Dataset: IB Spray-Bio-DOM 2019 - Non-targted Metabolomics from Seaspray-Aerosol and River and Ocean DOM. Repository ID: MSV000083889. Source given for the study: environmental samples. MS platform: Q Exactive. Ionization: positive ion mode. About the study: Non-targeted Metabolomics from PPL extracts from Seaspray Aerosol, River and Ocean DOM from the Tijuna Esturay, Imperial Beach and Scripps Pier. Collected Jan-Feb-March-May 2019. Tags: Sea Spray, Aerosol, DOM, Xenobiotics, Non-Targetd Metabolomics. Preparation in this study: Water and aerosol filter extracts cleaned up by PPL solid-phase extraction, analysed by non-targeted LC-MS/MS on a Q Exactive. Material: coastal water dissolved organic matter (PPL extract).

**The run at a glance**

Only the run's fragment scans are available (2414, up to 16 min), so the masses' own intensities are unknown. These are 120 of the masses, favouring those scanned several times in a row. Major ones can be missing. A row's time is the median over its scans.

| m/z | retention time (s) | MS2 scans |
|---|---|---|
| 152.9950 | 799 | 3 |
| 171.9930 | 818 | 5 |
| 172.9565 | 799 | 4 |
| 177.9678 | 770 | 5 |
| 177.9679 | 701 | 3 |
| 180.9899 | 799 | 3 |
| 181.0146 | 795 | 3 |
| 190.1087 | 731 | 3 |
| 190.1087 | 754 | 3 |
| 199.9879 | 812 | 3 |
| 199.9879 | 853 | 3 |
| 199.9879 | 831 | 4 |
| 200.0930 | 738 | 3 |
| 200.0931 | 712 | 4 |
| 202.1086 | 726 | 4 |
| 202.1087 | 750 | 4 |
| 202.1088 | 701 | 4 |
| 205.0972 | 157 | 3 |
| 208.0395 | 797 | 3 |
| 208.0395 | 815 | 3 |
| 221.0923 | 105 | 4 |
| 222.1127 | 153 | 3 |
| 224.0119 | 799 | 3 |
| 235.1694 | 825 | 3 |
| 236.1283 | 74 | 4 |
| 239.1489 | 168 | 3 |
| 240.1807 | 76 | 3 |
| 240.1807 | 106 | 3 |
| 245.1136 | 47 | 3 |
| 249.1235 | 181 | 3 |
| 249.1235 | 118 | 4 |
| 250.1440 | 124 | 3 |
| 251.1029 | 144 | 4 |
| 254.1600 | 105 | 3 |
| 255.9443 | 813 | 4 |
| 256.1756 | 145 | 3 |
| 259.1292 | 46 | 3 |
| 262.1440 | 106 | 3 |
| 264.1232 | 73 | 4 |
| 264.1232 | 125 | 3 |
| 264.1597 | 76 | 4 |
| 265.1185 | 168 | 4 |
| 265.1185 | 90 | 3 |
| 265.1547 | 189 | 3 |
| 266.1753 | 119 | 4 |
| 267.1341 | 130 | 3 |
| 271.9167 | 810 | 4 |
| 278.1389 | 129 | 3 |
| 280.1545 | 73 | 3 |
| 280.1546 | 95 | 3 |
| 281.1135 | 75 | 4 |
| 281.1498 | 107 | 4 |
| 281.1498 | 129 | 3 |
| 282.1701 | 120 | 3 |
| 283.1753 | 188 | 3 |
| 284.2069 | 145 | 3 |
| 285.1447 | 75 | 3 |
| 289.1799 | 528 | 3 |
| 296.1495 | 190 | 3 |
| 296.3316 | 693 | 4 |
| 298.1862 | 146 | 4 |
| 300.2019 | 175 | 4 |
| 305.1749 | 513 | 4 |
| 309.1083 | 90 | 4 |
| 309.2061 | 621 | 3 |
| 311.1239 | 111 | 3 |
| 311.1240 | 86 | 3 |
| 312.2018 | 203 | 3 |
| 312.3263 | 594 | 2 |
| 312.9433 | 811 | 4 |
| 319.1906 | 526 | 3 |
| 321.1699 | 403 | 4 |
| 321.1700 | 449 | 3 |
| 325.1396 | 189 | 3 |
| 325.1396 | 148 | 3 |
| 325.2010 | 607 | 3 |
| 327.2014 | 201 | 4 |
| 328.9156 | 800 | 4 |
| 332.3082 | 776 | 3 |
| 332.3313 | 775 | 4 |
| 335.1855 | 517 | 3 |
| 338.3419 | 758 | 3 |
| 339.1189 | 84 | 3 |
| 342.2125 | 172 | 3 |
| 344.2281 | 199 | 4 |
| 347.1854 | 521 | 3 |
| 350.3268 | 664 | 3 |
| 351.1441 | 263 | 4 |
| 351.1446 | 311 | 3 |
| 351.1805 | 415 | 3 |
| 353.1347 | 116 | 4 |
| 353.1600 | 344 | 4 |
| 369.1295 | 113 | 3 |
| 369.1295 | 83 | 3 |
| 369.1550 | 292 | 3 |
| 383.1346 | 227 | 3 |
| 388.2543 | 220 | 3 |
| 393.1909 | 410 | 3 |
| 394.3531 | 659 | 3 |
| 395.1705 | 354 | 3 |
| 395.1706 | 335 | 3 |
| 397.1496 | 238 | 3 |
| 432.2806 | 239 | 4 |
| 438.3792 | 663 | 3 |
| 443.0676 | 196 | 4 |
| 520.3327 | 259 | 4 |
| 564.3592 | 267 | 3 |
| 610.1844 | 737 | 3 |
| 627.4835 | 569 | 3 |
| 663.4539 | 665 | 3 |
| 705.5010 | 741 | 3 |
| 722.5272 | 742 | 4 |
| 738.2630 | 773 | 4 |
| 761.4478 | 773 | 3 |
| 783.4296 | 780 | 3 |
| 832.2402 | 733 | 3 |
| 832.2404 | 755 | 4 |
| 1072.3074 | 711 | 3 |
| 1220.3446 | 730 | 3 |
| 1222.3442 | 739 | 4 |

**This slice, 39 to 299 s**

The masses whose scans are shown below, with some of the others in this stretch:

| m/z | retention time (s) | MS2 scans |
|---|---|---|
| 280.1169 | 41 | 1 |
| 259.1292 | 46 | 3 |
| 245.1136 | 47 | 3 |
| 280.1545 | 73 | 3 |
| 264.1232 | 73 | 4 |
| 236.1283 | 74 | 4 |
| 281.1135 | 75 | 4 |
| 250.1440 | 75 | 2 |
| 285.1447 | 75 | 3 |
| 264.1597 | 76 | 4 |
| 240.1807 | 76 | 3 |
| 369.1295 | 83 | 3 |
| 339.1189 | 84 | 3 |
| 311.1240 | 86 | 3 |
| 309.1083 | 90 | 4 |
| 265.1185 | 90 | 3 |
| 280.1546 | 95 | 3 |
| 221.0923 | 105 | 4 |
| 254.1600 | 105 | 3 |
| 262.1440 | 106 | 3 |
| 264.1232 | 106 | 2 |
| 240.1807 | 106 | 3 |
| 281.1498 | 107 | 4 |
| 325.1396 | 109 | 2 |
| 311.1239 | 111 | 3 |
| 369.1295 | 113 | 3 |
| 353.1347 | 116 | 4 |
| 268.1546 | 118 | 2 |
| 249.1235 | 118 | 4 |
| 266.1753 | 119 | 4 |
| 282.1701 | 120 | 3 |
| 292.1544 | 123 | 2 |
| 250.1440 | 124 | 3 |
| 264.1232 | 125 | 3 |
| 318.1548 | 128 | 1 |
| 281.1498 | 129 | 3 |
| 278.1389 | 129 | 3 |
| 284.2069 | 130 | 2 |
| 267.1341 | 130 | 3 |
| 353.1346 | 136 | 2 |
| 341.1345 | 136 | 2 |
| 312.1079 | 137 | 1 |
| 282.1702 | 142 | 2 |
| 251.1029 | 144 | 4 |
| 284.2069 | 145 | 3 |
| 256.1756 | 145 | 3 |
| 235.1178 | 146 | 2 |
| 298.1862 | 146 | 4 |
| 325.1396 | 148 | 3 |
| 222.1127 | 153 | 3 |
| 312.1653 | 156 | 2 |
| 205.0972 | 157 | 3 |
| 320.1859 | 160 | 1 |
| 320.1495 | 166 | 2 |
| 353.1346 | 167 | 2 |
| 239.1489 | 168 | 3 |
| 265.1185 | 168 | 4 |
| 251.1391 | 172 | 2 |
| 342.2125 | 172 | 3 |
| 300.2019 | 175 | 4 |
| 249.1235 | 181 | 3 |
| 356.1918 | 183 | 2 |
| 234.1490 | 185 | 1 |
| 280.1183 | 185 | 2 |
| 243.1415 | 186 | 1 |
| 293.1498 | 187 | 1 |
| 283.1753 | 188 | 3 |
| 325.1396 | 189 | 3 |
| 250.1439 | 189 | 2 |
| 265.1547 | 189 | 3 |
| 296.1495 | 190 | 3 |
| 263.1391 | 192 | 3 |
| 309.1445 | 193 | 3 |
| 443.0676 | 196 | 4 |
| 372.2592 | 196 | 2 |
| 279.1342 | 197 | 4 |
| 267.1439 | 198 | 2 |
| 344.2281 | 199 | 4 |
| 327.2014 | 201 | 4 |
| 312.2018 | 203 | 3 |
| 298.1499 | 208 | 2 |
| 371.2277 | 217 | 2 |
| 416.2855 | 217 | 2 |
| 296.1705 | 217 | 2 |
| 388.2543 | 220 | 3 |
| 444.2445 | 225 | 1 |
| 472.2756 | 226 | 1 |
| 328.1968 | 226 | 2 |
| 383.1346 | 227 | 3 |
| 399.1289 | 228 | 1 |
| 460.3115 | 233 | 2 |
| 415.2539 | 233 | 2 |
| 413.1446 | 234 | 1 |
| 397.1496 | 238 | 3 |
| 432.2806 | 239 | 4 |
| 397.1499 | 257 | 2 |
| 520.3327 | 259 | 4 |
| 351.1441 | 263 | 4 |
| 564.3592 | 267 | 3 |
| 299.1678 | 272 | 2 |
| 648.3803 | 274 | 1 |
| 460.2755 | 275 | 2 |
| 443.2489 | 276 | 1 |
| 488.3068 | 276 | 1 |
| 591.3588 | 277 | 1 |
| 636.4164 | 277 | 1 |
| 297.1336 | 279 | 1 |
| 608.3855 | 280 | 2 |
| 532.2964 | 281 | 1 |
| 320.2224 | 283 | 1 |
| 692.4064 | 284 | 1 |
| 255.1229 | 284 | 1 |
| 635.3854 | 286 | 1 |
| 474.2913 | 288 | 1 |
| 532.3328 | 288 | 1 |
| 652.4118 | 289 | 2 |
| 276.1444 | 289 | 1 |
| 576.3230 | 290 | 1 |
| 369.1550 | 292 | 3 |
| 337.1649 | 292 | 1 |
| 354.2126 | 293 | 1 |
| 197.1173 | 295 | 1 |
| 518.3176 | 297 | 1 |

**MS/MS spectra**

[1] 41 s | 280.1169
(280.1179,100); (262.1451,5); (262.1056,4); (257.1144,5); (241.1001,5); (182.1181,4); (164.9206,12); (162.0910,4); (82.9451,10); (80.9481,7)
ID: Mass differences fit H2O to 262.1056. Fragments with one fitting formula: 162.0910 C10H12NO+.

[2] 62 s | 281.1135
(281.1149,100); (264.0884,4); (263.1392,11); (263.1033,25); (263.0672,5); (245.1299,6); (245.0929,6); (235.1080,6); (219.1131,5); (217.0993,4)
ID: The ion is C13H17N2O5+. (p = 1.00).
Annotated peaks:
  281.1149 C13H17N2O5+ (precursor)
  263.1033 C13H15N2O4+ (H2O lost)
  245.0929 C13H13N2O3+ (2 H2O lost)
  235.1080 C12H15N2O3+ (CH2O2 lost)
  219.1131 C12H15N2O2+ (CH2O3 lost)

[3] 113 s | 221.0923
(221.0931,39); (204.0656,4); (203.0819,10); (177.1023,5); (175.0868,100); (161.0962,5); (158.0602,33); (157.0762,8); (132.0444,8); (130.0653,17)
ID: The ion is C11H13N2O3+. (p = 1.00). Class: Indoles and derivatives.
Annotated peaks:
  221.0931 C11H13N2O3+ (precursor)
  203.0819 C11H11N2O2+ (H2O lost)
  177.1023 C10H13N2O+ (CO2 lost)
  175.0868 C10H11N2O+ (CH2O2 lost)
  158.0602 C10H8NO+ (CH5NO2 lost)
  157.0762 C10H9N2+ (CH2O2 + H2O lost)
  132.0444 C8H6NO+ (C3H7NO2 lost)
  130.0653 C9H8N+ (C2H5NO3 lost)

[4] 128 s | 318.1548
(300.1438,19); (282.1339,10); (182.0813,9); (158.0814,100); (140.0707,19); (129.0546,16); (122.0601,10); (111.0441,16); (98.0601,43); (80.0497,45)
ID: The ion is C14H24NO7+. (p = 0.98).
Annotated peaks:
  300.1438 C14H22NO6+ (H2O lost)
  282.1339 C14H20NO5+ (2 H2O lost)
  182.0813 C9H12NO3+
  158.0814 C7H12NO3+
  140.0707 C7H10NO2+
  129.0546 C6H9O3+
  122.0601 C7H8NO+
  111.0441 C6H7O2+
  98.0601 C5H8NO+
  80.0497 C5H6N+

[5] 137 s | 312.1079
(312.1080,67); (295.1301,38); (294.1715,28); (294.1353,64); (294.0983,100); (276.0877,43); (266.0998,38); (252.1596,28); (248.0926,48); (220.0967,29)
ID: C14H18NO7+; most likely C14H17NO7 as [M+H]+. No structure assigned. (p = 0.82).
Annotated peaks:
  312.1080 C14H18NO7+ (precursor)
  294.0983 C14H16NO6+ (H2O lost)
  276.0877 C14H14NO5+ (2 H2O lost)
  248.0926 C13H14NO4+ (CH2O2 + H2O lost)
  220.0967 C12H14NO3+ (C2H4O4 lost)

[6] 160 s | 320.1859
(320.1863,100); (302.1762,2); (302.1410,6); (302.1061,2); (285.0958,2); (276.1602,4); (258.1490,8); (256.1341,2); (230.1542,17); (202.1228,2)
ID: The ion is C18H26NO4+. (p = 0.99).
Annotated peaks:
  320.1863 C18H26NO4+ (precursor)
  302.1762 C18H24NO3+ (H2O lost)
  276.1602 C16H22NO3+ (C2H4O lost)
  258.1490 C16H20NO2+ (C2H6O2 lost)
  256.1341 C16H18NO2+
  230.1542 C15H20NO+ (C3H6O3 lost)
  202.1228 C13H16NO+

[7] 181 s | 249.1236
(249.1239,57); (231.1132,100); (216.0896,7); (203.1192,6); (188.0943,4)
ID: C13H17N2O3+; most likely C13H16N2O3 as [M+H]+. No structure assigned. (p = 0.95).
Annotated peaks:
  249.1239 C13H17N2O3+ (precursor)
  231.1132 C13H15N2O2+ (H2O lost)

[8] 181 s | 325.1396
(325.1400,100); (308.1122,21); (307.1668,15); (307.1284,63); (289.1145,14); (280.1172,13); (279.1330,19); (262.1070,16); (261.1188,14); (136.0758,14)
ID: The ion is C15H21N2O6+. (p = 0.99).
Annotated peaks:
  325.1400 C15H21N2O6+ (precursor)
  308.1122 C15H18NO6+ (NH3 lost)
  307.1284 C15H19N2O5+ (H2O lost)
  262.1070 C14H16NO4+ (CH5NO2 lost)
  136.0758 C8H10NO+

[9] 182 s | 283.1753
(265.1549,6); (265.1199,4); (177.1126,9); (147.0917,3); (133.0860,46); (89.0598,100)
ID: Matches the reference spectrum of Hexaethylene glycol. Formula C12H26O7, ion [M+H]+, structure OCCOCCOCCOCCOCCOCCO.
Annotated peaks:
  177.1126 C8H17O4+ from *CCOCCOCCOCCO
  133.0860 C6H13O3+ from *CCOCCOCCO
  89.0598 C4H9O2+ from *CCOCCO

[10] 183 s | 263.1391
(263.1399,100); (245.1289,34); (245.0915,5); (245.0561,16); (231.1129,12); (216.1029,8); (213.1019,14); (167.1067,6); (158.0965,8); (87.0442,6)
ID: The ion is C14H19N2O3+. (p = 0.99).
Annotated peaks:
  263.1399 C14H19N2O3+ (precursor)
  245.1289 C14H17N2O2+ (H2O lost)
  231.1129 C13H15N2O2+ (CH4O lost)
  216.1029 C13H14NO2+ (CH5NO lost)
  213.1019 C13H13N2O+
  167.1067 C10H15O2+ (C4H4N2O lost)
  158.0965 C11H12N+
  87.0442 C4H7O2+

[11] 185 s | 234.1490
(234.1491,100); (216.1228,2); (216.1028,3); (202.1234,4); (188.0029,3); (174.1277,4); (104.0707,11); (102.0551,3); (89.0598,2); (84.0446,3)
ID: The ion is C14H20NO2+. (p = 0.99).
Annotated peaks:
  234.1491 C14H20NO2+ (precursor)
  202.1234 C13H16NO+ (CH4O lost)
  174.1277 C12H16N+ (C2H4O2 lost)
  104.0707 C4H10NO2+
  102.0551 C4H8NO2+
  84.0446 C4H6NO+

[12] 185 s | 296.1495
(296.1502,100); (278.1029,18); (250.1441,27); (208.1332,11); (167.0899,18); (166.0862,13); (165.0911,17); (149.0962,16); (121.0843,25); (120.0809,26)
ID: C15H22NO5+; most likely C15H21NO5 as [M+H]+. No structure assigned. (p = 0.94).
Annotated peaks:
  296.1502 C15H22NO5+ (precursor)
  250.1441 C14H20NO3+ (CH2O2 lost)
  208.1332 C12H18NO2+ (C3H4O3 lost)
  166.0862 C9H12NO2+
  165.0911 C10H13O2+
  149.0962 C10H13O+
  120.0809 C8H10N+

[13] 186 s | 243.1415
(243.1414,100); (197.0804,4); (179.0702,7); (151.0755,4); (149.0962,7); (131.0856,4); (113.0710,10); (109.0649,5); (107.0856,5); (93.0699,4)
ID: Fragments with one fitting formula: 109.0649 C7H9O+, 107.0856 C8H11+, 93.0699 C7H9+.

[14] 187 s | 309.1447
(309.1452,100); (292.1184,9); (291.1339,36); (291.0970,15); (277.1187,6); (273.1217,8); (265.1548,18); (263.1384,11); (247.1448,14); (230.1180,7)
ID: The ion is C15H21N2O5+. (p = 1.00).
Annotated peaks:
  309.1452 C15H21N2O5+ (precursor)
  292.1184 C15H18NO5+ (NH3 lost)
  291.1339 C15H19N2O4+ (H2O lost)
  277.1187 C14H17N2O4+ (CH4O lost)
  265.1548 C14H21N2O3+ (CO2 lost)
  263.1384 C14H19N2O3+ (CH2O2 lost)
  247.1448 C14H19N2O2+ (CH2O3 lost)
  230.1180 C14H16NO2+ (CH5NO3 lost)

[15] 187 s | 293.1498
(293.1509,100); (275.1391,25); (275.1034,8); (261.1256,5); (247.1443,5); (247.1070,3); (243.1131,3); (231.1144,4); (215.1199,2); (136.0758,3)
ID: The ion is C15H21N2O4+. (p = 1.00).
Annotated peaks:
  293.1509 C15H21N2O4+ (precursor)
  275.1391 C15H19N2O3+ (H2O lost)
  247.1443 C14H19N2O2+ (CH2O2 lost)
  247.1070 C13H15N2O3+ (C2H6O lost)
  243.1131 C14H15N2O2+
  136.0758 C8H10NO+

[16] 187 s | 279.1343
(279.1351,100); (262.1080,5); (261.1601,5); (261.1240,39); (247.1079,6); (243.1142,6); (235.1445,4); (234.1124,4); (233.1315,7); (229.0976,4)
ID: The ion is C14H19N2O4+. (p = 0.95).
Annotated peaks:
  279.1351 C14H19N2O4+ (precursor)
  262.1080 C14H16NO4+ (NH3 lost)
  261.1240 C14H17N2O3+ (H2O lost)
  247.1079 C13H15N2O3+ (CH4O lost)
  235.1445 C13H19N2O2+ (CO2 lost)
  234.1124 C13H16NO3+ (CH3NO lost)
  229.0976 C13H13N2O2+

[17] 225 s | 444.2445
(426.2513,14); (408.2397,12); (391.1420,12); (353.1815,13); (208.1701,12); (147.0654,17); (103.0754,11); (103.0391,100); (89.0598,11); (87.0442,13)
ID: C18H38NO11+; most likely C18H34O11 as [M+NH4]+. No structure assigned. (p = 0.95). Class: Carboxylic acids and derivatives.
Annotated peaks:
  353.1815 C15H29O9+ (C3H9NO2 lost)
  208.1701 C13H22NO+
  147.0654 C6H11O4+
  103.0754 C5H11O2+
  103.0391 C4H7O3+
  89.0598 C4H9O2+
  87.0442 C4H7O2+

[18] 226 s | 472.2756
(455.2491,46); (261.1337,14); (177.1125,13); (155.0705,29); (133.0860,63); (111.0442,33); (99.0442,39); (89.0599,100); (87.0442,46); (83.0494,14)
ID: C20H42NO11+; most likely C20H38O11 as [M+NH4]+. No structure assigned. (p = 0.95).
Chance of each structure for C20H38O11 [M+NH4]+:
  OCCOCCOCCOCCOC1COC2C(OCCOCCOCCO)COC12 (in silico): 0.12
  OCCOCCOCCOCCOC=COC=COCCOCCOCCOCCO (in silico): 0.03
  none of these: 0.85
Annotated peaks:
  455.2491 C20H39O11+ (NH3 lost)
  177.1125 C8H17O4+
  155.0705 C8H11O3+
  133.0860 C6H13O3+
  111.0442 C6H7O2+
  99.0442 C5H7O2+
  89.0599 C4H9O2+
  87.0442 C4H7O2+
  83.0494 C5H7O+

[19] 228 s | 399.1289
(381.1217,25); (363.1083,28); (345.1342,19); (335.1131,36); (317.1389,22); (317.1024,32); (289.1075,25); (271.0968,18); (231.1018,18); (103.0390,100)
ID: Probably not a sample metabolite as such: calcium adduct ion, CaC15H28O8Na+. (p = 0.84)

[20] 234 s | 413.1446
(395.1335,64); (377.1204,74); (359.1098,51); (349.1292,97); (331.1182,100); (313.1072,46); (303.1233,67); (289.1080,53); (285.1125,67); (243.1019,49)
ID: C19H25O10+; most likely C19H24O10 as [M+H]+. No structure assigned. (p = 0.96).
Annotated peaks:
  395.1335 C19H23O9+ (H2O lost)
  349.1292 C18H21O7+ (CH2O2 + H2O lost)
  331.1182 C18H19O6+
  313.1072 C18H17O5+
  303.1233 C17H19O5+
  289.1080 C16H17O5+
  285.1125 C17H17O4+
  243.1019 C15H15O3+

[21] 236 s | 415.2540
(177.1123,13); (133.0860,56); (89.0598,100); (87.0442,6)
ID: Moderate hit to Nonaethylene glycol, OCCOCCOCCOCCOCCOCCOCCOCCOCCO; C18H38O10 as [M+H]+. The formula is firmer than the structure.
Annotated peaks:
  177.1123 C8H17O4+
  133.0860 C6H13O3+
  89.0598 C4H9O2+
  87.0442 C4H7O2+

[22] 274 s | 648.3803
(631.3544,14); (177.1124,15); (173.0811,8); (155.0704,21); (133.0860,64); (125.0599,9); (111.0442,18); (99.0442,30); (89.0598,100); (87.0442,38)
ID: C28H58NO15+; most likely C28H54O15 as [M+NH4]+. No structure assigned. (p = 0.97).
Chance of each structure for C28H54O15 [M+NH4]+:
  OCCOCCOCCOCCOCCOCCOC1COC2C(OCCOCCOCCOCCOCCO)COC12 (in silico): 0.14
  none of these: 0.86
Annotated peaks:
  631.3544 C28H55O15+ (NH3 lost)
  177.1124 C8H17O4+
  173.0811 C8H13O4+
  155.0704 C8H11O3+
  133.0860 C6H13O3+
  125.0599 C7H9O2+
  111.0442 C6H7O2+
  99.0442 C5H7O2+
  89.0598 C4H9O2+
  87.0442 C4H7O2+

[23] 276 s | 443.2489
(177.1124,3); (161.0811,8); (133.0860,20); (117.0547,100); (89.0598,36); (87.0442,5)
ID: C19H39O11+; most likely C19H38O11 as [M+H]+. No structure assigned. (p = 0.99).
Chance of each structure for C19H38O11 [M+H]+:
  COC(=O)COCCOCCOCCOCCOCCOCCOCCOCCO: 0.43
  O=C(O)CCOCCOCCOCCOCCOCCOCCOCCOCCO: 0.10
  none of these: 0.47
Annotated peaks:
  161.0811 C7H13O4+
  133.0860 C6H13O3+
  117.0547 C5H9O3+
  89.0598 C4H9O2+
  87.0442 C4H7O2+

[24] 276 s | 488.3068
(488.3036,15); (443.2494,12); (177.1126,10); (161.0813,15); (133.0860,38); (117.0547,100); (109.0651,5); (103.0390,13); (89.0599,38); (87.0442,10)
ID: C21H46NO11+; most likely C21H42O11 as [M+NH4]+. No structure assigned. (p = 0.98).
Annotated peaks:
  488.3036 C21H46NO11+ (precursor)
  443.2494 C19H39O11+ (C2H7N lost)
  177.1126 C8H17O4+
  161.0813 C7H13O4+
  133.0860 C6H13O3+
  117.0547 C5H9O3+
  109.0651 C7H9O+
  103.0390 C4H7O3+
  89.0599 C4H9O2+
  87.0442 C4H7O2+

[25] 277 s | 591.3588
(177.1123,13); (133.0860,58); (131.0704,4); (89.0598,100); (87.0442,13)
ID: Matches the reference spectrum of HO-PEG13-OH. Formula C26H54O14, ion [M+H]+, structure OCCOCCOCCOCCOCCOCCOCCOCCOCCOCCOCCOCCOCCO.
Annotated peaks:
  177.1123 C8H17O4+ from *CCOCCOCCOCCO
  133.0860 C6H13O3+ from *CCOCCOCCO
  131.0704 C6H11O3+
  89.0598 C4H9O2+ from *CCOCCO
  87.0442 C4H7O2+

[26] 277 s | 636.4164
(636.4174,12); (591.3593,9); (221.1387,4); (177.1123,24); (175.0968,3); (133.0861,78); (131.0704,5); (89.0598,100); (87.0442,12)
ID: C28H62NO14+; most likely C28H58O14 as [M+NH4]+. No structure assigned. (p = 0.94). Class: Organooxygen compounds.
Chance of each structure for C28H58O14 [M+NH4]+:
  CCOCCOCCOCCOCCOCCOCCOCCOCCOCCOCCOCCOCCOCCO: 0.19
  OCCOCCOCCOCCOCCOCCOCCCCOCCOCCOCCOCCOCCOCCO (in silico): 0.13
  none of these: 0.68
Annotated peaks:
  636.4174 C28H62NO14+ (precursor)
  591.3593 C26H55O14+ (C2H7N lost)
  177.1123 C8H17O4+
  133.0861 C6H13O3+
  131.0704 C6H11O3+
  89.0598 C4H9O2+
  87.0442 C4H7O2+

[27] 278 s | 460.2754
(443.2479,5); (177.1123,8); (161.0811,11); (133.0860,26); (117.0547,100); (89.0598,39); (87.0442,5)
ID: Comes out with scan 23, and the two masses fit one molecule, C19H38O11, as [M+H]+ there and [M+NH4]+ here. Likely COC(=O)COCCOCCOCCOCCOCCOCCOCCOCCO (C19H38O11, [M+NH4]+). (p = 0.74). Class: Carboxylic acids and derivatives.
Chance of each structure for C19H38O11 [M+NH4]+:
  COC(=O)COCCOCCOCCOCCOCCOCCOCCOCCO: 0.74
  O=C(O)CCOCCOCCOCCOCCOCCOCCOCCOCCO: 0.05
  none of these: 0.21
Annotated peaks:
  443.2479 C19H39O11+ (NH3 lost)
  177.1123 C8H17O4+ from *CCOCCOCCOCCO
  161.0811 C7H13O4+
  133.0860 C6H13O3+ from *CCOCCOCCO
  117.0547 C5H9O3+
  89.0598 C4H9O2+ from *CCOCCO
  87.0442 C4H7O2+

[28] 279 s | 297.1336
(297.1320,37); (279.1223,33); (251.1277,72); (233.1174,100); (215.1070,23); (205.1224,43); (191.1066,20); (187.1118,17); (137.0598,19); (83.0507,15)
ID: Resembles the [M+H]+ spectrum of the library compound (CC1C(=O)OC2C1CCC1(C)C(=O)C(=O)C(O)C(C)C21, m/z 281.1384); the precursor differs by +O. 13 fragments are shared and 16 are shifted. Likely C15H20O6, observed as [M+H]+. The formula is firmer than the structure.
Annotated peaks:
  297.1320 C15H21O6+ (precursor)
  279.1223 C15H19O5+ (H2O lost)
  251.1277 C14H19O4+ (CH2O2 lost)
  233.1174 C14H17O3+ (CH2O2 + H2O lost)
  215.1070 C14H15O2+
  205.1224 C13H17O2+ (C2H4O4 lost)
  191.1066 C12H15O2+
  187.1118 C13H15O+

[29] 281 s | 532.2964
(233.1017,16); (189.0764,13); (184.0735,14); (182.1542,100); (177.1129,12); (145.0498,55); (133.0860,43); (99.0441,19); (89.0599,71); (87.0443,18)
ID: The ion is C22H46NO13+. (p = 0.99).
Annotated peaks:
  233.1017 C10H17O6+
  189.0764 C8H13O5+
  182.1542 C11H20NO+
  177.1129 C8H17O4+
  145.0498 C6H9O4+
  133.0860 C6H13O3+
  99.0441 C5H7O2+
  89.0599 C4H9O2+
  87.0443 C4H7O2+

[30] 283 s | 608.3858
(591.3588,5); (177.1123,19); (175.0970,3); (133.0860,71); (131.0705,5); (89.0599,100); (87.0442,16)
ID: Elutes with scan 25, and together they fit one molecule, C26H54O14, as [M+H]+ there and [M+NH4]+ here. C26H54O14, [M+NH4]+: HO-PEG13-OH or an isomer (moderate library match). C(COCCOCCOCCOCCOCCOCCOCCOCCOCCO)OCCOCCOCCO.
Annotated peaks:
  177.1123 C8H17O4+
  133.0860 C6H13O3+
  89.0599 C4H9O2+
  87.0442 C4H7O2+

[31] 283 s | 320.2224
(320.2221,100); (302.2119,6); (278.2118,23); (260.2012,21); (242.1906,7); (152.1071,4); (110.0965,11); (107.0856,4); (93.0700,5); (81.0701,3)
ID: The ion is C19H30NO3+. (p = 1.00).
Annotated peaks:
  320.2221 C19H30NO3+ (precursor)
  302.2119 C19H28NO2+ (H2O lost)
  278.2118 C17H28NO2+ (C2H2O lost)
  260.2012 C17H26NO+ (C2H4O2 lost)
  242.1906 C17H24N+ (C2H6O3 lost)
  152.1071 C9H14NO+
  110.0965 C7H12N+
  107.0856 C8H11+
  93.0700 C7H9+
  81.0701 C6H9+

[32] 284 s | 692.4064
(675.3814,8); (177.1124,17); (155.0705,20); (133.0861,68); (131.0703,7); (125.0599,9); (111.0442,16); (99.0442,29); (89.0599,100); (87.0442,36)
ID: C30H62NO16+; most likely C30H58O16 as [M+NH4]+. No structure assigned. (p = 0.98).
Annotated peaks:
  675.3814 C30H59O16+ (NH3 lost)
  177.1124 C8H17O4+
  155.0705 C8H11O3+
  133.0861 C6H13O3+
  131.0703 C6H11O3+
  125.0599 C7H9O2+
  111.0442 C6H7O2+
  99.0442 C5H7O2+
  89.0599 C4H9O2+
  87.0442 C4H7O2+

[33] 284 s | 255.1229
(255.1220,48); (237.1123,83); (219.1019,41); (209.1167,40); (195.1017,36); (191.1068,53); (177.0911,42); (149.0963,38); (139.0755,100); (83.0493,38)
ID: C13H19O5+; most likely C13H18O5 as [M+H]+. No structure assigned. (p = 0.89).
Annotated peaks:
  255.1220 C13H19O5+ (precursor)
  237.1123 C13H17O4+ (H2O lost)
  219.1019 C13H15O3+ (2 H2O lost)
  209.1167 C12H17O3+ (CH2O2 lost)
  195.1017 C11H15O3+ (C2H4O2 lost)
  191.1068 C12H15O2+ (CH2O2 + H2O lost)
  177.0911 C11H13O2+ (C2H6O3 lost)
  149.0963 C10H13O+
  139.0755 C8H11O2+
  83.0493 C5H7O+

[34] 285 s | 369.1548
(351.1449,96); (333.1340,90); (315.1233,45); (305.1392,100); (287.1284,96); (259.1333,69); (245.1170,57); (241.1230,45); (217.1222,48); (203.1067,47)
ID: C18H25O8+; most likely C18H24O8 as [M+H]+. No structure assigned. (p = 0.96).
Annotated peaks:
  351.1449 C18H23O7+ (H2O lost)
  333.1340 C18H21O6+ (2 H2O lost)
  315.1233 C18H19O5+ (3 H2O lost)
  305.1392 C17H21O5+ (CH2O2 + H2O lost)
  287.1284 C17H19O4+
  259.1333 C16H19O3+
  245.1170 C15H17O3+
  241.1230 C16H17O2+
  217.1222 C14H17O2+
  203.1067 C13H15O2+

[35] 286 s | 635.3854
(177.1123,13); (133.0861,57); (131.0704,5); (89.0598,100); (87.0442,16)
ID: Likely HO-PEG14-OH, OCCOCCOCCOCCOCCOCCOCCOCCOCCOCCOCCOCCOCCOCCO (C28H58O15, [M+H]+). (p = 0.83). Class: Organooxygen compounds.
Chance of each structure for C28H58O15 [M+H]+:
  HO-PEG14-OH, OCCOCCOCCOCCOCCOCCOCCOCCOCCOCCOCCOCCOCCOCCO: 0.83
  none of these: 0.17
Annotated peaks:
  177.1123 C8H17O4+ from *CCOCCOCCOCCO
  133.0861 C6H13O3+ from *CCOCCOCCO
  131.0704 C6H11O3+
  89.0598 C4H9O2+ from *CCOCCO
  87.0442 C4H7O2+

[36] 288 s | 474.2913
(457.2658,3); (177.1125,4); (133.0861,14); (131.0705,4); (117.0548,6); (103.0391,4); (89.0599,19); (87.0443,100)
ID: C20H44NO11+; most likely C20H40O11 as [M+NH4]+. No structure assigned. (p = 1.00). Class: Organooxygen compounds.
Chance of each structure for C20H40O11 [M+NH4]+:
  CC(=O)OCCOCCOCCOCCOCCOCCOCCOCCOCCO (in silico): 0.23
  none of these: 0.77
Annotated peaks:
  133.0861 C6H13O3+
  117.0548 C5H9O3+
  89.0599 C4H9O2+
  87.0443 C4H7O2+

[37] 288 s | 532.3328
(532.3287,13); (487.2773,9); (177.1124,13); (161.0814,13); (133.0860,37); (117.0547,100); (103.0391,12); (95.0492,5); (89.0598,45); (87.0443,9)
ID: C23H50NO12+; most likely C23H46O12 as [M+NH4]+. No structure assigned. (p = 0.93).
Chance of each structure for C23H46O12 [M+NH4]+:
  CCOC(=O)CCOCCOCCOCCOCCOCCOCCOCCOCCOCCO: 0.09
  CCOCCOCCOCCOCCOCCOCCOCCOCCOCCOCC(=O)OC: 0.09
  none of these: 0.82
Annotated peaks:
  532.3287 C23H50NO12+ (precursor)
  177.1124 C8H17O4+
  161.0814 C7H13O4+
  133.0860 C6H13O3+
  117.0547 C5H9O3+
  103.0391 C4H7O3+
  95.0492 C6H7O+
  89.0598 C4H9O2+
  87.0443 C4H7O2+

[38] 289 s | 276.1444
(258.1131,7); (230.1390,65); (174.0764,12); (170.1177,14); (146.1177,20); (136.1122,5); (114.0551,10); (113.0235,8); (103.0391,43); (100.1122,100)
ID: C12H22NO6+; most likely C12H21NO6 as [M+H]+. No structure assigned. (p = 0.96). Class: Carboxylic acids and derivatives.
Annotated peaks:
  230.1390 C11H20NO4+ (CH2O2 lost)
  174.0764 C7H12NO4+
  170.1177 C9H16NO2+
  146.1177 C7H16NO2+
  136.1122 C9H14N+
  114.0551 C5H8NO2+
  113.0235 C5H5O3+
  103.0391 C4H7O3+
  100.1122 C6H14N+

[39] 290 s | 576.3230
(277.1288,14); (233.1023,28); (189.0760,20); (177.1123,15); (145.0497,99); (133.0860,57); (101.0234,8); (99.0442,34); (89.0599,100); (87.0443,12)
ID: C24H50NO14+; most likely C24H46O14 as [M+NH4]+. No structure assigned. (p = 0.99).
Chance of each structure for C24H46O14 [M+NH4]+:
  O=C(O)CCC(=O)OCCOCCOCCOCCOCCOCCOCCOCCOCCOCCO (in silico): 0.16
  none of these: 0.84
Annotated peaks:
  277.1288 C12H21O7+
  233.1023 C10H17O6+
  189.0760 C8H13O5+
  177.1123 C8H17O4+
  145.0497 C6H9O4+
  133.0860 C6H13O3+
  101.0234 C4H5O3+
  99.0442 C5H7O2+
  89.0599 C4H9O2+
  87.0443 C4H7O2+

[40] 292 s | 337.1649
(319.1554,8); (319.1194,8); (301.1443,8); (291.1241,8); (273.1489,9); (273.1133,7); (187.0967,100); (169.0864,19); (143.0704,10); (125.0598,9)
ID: C18H25O6+; most likely C18H24O6 as [M+H]+. No structure assigned. (p = 0.84).
Annotated peaks:
  301.1443 C18H21O4+ (2 H2O lost)
  273.1489 C17H21O3+ (CH2O2 + H2O lost)
  273.1133 C16H17O4+
  187.0967 C9H15O4+
  169.0864 C9H13O3+
  143.0704 C7H11O3+
  125.0598 C7H9O2+

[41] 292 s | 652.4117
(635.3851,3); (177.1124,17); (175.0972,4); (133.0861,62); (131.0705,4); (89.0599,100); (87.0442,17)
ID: Comes out with scan 35, and together they fit one molecule, C28H58O15, as [M+H]+ there and [M+NH4]+ here. Tentative: HO-PEG14-OH (C28H58O15, [M+NH4]+), OCCOCCOCCOCCOCCOCCOCCOCCOCCOCCOCCOCCOCCOCCO, or a close isomer.
Annotated peaks:
  635.3851 C28H59O15+ (NH3 lost)
  177.1124 C8H17O4+
  175.0972 C8H15O4+
  133.0861 C6H13O3+
  131.0705 C6H11O3+
  89.0599 C4H9O2+
  87.0442 C4H7O2+

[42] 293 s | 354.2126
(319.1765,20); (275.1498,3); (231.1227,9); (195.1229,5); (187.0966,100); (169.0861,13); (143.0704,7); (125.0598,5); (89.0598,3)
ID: C15H32NO8+; most likely C15H28O8 as [M+NH4]+. No structure assigned. (p = 0.98).
Chance of each structure for C15H28O8 [M+NH4]+:
  O=C(O)CCCCCC(=O)OCCOCCOCCOCCO (in silico): 0.21
  none of these: 0.79
Annotated peaks:
  195.1229 C8H19O5+
  187.0966 C9H15O4+
  169.0861 C9H13O3+
  143.0704 C7H11O3+
  125.0598 C7H9O2+

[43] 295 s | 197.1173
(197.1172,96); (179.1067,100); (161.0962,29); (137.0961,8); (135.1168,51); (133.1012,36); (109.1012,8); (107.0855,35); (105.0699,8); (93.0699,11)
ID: [M+H]+ of Loliolide (C11H16O3); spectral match. C1C(O)CC(C)(C)C2=CC(=O)OC12C. (Benzofurans).
Annotated peaks:
  197.1172 C11H17O3+ (precursor)
  179.1067 C11H15O2+ (H2O lost)
  161.0962 C11H13O+ (2 H2O lost)
  137.0961 C9H13O+ (C2H4O2 lost)
  135.1168 C10H15+ (CH2O3 lost)
  133.1012 C10H13+ (CH2O2 + H2O lost)
  109.1012 C8H13+ (C3H4O3 lost)
  107.0855 C8H11+ (C3H6O3 lost)
  105.0699 C8H9+ (C3H8O3 lost)
  93.0699 C7H9+

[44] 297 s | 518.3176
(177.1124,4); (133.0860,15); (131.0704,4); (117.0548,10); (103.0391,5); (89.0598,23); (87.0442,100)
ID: C22H48NO12+; most likely C22H44O12 as [M+NH4]+. No structure assigned. (p = 1.00). Class: Carboxylic acids and derivatives.
Chance of each structure for C22H44O12 [M+NH4]+:
  CC(=O)OCCOCCOCCOCCOCCOCCOCCOCCOCCOCCO (in silico): 0.21
  COC(=O)CCOCCOCCOCCOCCOCCOCCOCCOCCOCCO: 0.03
  none of these: 0.76
Annotated peaks:
  177.1124 C8H17O4+
  133.0860 C6H13O3+
  131.0704 C6H11O3+
  117.0548 C5H9O3+
  103.0391 C4H7O3+
  89.0598 C4H9O2+
  87.0442 C4H7O2+

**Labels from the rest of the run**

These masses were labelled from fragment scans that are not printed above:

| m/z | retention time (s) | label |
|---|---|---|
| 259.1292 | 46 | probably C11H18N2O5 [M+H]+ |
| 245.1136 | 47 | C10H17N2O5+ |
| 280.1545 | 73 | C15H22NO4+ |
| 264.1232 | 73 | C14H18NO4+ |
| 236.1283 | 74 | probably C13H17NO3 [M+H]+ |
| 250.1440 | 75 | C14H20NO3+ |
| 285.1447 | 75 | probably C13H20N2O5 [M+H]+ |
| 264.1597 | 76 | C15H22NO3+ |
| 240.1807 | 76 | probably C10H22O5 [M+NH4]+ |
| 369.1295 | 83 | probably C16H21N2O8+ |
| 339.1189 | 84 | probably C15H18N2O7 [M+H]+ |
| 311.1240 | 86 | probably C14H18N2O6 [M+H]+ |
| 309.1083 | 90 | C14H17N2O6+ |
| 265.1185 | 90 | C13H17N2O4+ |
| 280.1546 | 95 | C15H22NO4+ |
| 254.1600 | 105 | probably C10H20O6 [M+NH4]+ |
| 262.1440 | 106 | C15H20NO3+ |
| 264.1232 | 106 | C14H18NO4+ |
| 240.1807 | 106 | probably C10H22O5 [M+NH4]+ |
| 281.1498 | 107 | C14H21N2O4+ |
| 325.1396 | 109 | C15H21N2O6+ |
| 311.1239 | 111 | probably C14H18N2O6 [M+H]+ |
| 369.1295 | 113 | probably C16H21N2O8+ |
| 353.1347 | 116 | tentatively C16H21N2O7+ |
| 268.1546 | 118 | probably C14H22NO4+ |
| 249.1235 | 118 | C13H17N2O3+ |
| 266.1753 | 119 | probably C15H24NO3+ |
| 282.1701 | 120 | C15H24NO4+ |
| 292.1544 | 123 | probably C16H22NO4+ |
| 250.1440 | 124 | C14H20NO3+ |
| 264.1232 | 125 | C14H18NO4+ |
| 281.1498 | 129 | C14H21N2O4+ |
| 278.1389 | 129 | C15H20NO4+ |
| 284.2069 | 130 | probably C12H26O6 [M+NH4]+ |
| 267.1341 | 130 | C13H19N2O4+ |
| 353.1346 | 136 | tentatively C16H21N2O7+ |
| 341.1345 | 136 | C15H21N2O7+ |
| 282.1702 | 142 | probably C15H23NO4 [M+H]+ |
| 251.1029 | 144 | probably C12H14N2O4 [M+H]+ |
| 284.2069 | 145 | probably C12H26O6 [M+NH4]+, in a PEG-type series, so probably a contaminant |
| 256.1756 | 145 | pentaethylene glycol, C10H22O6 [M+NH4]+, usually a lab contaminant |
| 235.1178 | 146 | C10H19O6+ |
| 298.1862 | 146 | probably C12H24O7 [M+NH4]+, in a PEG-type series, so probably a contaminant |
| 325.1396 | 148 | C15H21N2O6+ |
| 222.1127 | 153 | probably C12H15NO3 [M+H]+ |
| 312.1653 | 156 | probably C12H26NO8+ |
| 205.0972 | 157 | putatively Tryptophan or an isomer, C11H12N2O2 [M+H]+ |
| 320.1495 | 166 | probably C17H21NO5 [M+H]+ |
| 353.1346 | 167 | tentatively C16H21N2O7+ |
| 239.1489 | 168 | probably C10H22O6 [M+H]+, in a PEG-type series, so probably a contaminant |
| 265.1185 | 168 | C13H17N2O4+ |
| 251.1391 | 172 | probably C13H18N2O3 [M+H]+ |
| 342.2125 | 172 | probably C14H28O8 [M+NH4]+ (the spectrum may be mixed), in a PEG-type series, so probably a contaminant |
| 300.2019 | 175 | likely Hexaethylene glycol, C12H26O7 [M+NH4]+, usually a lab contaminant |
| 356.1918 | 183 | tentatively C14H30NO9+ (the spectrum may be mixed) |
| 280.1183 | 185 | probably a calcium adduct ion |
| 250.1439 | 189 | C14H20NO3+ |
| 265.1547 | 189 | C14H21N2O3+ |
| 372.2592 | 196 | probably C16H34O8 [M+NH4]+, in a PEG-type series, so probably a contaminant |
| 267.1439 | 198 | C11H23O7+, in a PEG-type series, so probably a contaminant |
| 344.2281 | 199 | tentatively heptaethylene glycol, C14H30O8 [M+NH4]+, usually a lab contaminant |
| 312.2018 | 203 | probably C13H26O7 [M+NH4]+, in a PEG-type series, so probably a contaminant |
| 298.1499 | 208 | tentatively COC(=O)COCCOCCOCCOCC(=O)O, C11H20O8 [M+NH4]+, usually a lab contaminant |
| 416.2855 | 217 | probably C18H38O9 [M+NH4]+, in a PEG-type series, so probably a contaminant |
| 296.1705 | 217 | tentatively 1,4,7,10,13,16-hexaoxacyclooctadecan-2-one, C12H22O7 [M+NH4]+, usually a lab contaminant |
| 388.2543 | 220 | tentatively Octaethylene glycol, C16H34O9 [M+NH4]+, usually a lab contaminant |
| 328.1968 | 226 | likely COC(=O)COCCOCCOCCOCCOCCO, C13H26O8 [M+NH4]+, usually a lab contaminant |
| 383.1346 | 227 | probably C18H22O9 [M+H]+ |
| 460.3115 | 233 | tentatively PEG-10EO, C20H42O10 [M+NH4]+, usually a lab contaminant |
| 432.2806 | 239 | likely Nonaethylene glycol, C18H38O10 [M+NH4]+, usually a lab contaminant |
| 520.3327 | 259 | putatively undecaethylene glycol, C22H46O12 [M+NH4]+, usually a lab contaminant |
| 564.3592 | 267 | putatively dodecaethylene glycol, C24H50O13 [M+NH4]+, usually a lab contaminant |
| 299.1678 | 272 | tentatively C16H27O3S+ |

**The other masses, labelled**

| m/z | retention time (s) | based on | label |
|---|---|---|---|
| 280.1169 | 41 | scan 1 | unlabelled |
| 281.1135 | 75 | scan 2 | C13H17N2O5+ |
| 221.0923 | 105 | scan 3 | C11H13N2O3+ |
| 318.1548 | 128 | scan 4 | C14H24NO7+ |
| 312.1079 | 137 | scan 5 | probably C14H17NO7 [M+H]+ |
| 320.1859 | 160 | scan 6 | C18H26NO4+ |
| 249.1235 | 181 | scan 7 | probably C13H16N2O3 [M+H]+ |
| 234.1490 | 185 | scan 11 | C14H20NO2+ |
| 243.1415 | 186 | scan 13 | unlabelled |
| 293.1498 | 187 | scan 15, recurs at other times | C15H21N2O4+ (perhaps background, or a peak's tail) |
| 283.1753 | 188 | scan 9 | putatively Hexaethylene glycol, C12H26O7 [M+H]+, usually a lab contaminant |
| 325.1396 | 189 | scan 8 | C15H21N2O6+ |
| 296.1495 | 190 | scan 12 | probably C15H21NO5 [M+H]+ |
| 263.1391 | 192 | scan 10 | C14H19N2O3+ |
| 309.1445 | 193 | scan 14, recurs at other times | C15H21N2O5+ (perhaps background, or a peak's tail) |
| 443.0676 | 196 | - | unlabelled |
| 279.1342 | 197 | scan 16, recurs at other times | C14H19N2O4+ (perhaps background, or a peak's tail) |
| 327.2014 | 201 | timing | probably [M+H]+ of the molecule that gives 344.2281 (tentatively heptaethylene glycol), usually a lab contaminant |
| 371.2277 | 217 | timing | probably [M+H]+ of the molecule that gives 388.2543 (tentatively Octaethylene glycol), usually a lab contaminant |
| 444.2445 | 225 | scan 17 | probably C18H34O11 [M+NH4]+ |
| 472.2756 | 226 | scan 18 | probably C20H38O11 [M+NH4]+, in a PEG-type series, so probably a contaminant |
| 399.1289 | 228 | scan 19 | probably a calcium adduct ion |
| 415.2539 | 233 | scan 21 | tentatively Nonaethylene glycol or an isomer, C18H38O10 [M+H]+, usually a lab contaminant |
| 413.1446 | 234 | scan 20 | probably C19H24O10 [M+H]+ |
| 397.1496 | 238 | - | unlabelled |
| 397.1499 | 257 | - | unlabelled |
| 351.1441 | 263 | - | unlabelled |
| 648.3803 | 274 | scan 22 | probably C28H54O15 [M+NH4]+, in a PEG-type series, so probably a contaminant |
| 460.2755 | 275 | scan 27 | likely COC(=O)COCCOCCOCCOCCOCCOCCOCCOCCO, C19H38O11 [M+NH4]+, usually a lab contaminant |
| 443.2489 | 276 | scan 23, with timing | probably [M+H]+ of the molecule that gives 460.2755 (likely COC(=O)COCCOCCOCCOCCOCCOCCOCCOCCO), usually a lab contaminant |
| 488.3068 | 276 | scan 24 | probably C21H42O11 [M+NH4]+, in a PEG-type series, so probably a contaminant |
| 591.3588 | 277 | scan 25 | putatively HO-PEG13-OH, C26H54O14 [M+H]+, usually a lab contaminant |
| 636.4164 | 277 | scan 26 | probably C28H58O14 [M+NH4]+, in a PEG-type series, so probably a contaminant |
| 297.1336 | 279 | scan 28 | probably C15H20O6 [M+H]+ |
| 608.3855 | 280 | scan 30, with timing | probably [M+NH4]+ of the molecule that gives 591.3588 (putatively HO-PEG13-OH), usually a lab contaminant |
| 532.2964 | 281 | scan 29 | C22H46NO13+ |
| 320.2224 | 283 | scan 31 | C19H30NO3+ |
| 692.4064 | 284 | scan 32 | probably C30H58O16 [M+NH4]+, in a PEG-type series, so probably a contaminant |
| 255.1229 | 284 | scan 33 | probably C13H18O5 [M+H]+ |
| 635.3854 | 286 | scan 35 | likely HO-PEG14-OH, C28H58O15 [M+H]+, usually a lab contaminant |
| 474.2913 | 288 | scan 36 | probably C20H40O11 [M+NH4]+, in a PEG-type series, so probably a contaminant |
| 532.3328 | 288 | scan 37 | probably C23H46O12 [M+NH4]+, in a PEG-type series, so probably a contaminant |
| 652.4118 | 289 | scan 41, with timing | probably [M+NH4]+ of the molecule that gives 635.3854 (likely HO-PEG14-OH), usually a lab contaminant |
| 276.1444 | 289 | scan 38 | probably C12H21NO6 [M+H]+ |
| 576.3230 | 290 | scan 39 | probably C24H46O14 [M+NH4]+ |
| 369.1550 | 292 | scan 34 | probably C18H24O8 [M+H]+ |
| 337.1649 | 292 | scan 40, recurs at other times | probably C18H24O6 [M+H]+ (perhaps background, or a peak's tail) |
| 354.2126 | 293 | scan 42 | probably C15H28O8 [M+NH4]+, in a PEG-type series, so probably a contaminant |
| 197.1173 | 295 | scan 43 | putatively Loliolide, C11H16O3 [M+H]+ |
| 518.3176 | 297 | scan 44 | probably C22H44O12 [M+NH4]+, in a PEG-type series, so probably a contaminant |

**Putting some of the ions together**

- At 199 s, 2 masses probably come from one molecule, tentatively heptaethylene glycol (C14H30O8), usually a lab contaminant: 344.2281 [M+NH4]+ and 327.2014 [M+H]+.
- At 220 s, 2 masses probably come from one molecule, tentatively Octaethylene glycol (C16H34O9), usually a lab contaminant: 388.2543 [M+NH4]+ and 371.2277 [M+H]+.
- At 275 s, 2 masses probably come from one molecule, likely COC(=O)COCCOCCOCCOCCOCCOCCOCCOCCO (C19H38O11), usually a lab contaminant: 460.2755 [M+NH4]+ and 443.2489 [M+H]+.
- At 277 s, 2 masses probably come from one molecule, putatively HO-PEG13-OH (C26H54O14), usually a lab contaminant: 591.3588 [M+H]+ and 608.3855 [M+NH4]+.
- At 286 s, 2 masses probably come from one molecule, likely HO-PEG14-OH (C28H58O15), usually a lab contaminant: 635.3854 [M+H]+ and 652.4118 [M+NH4]+.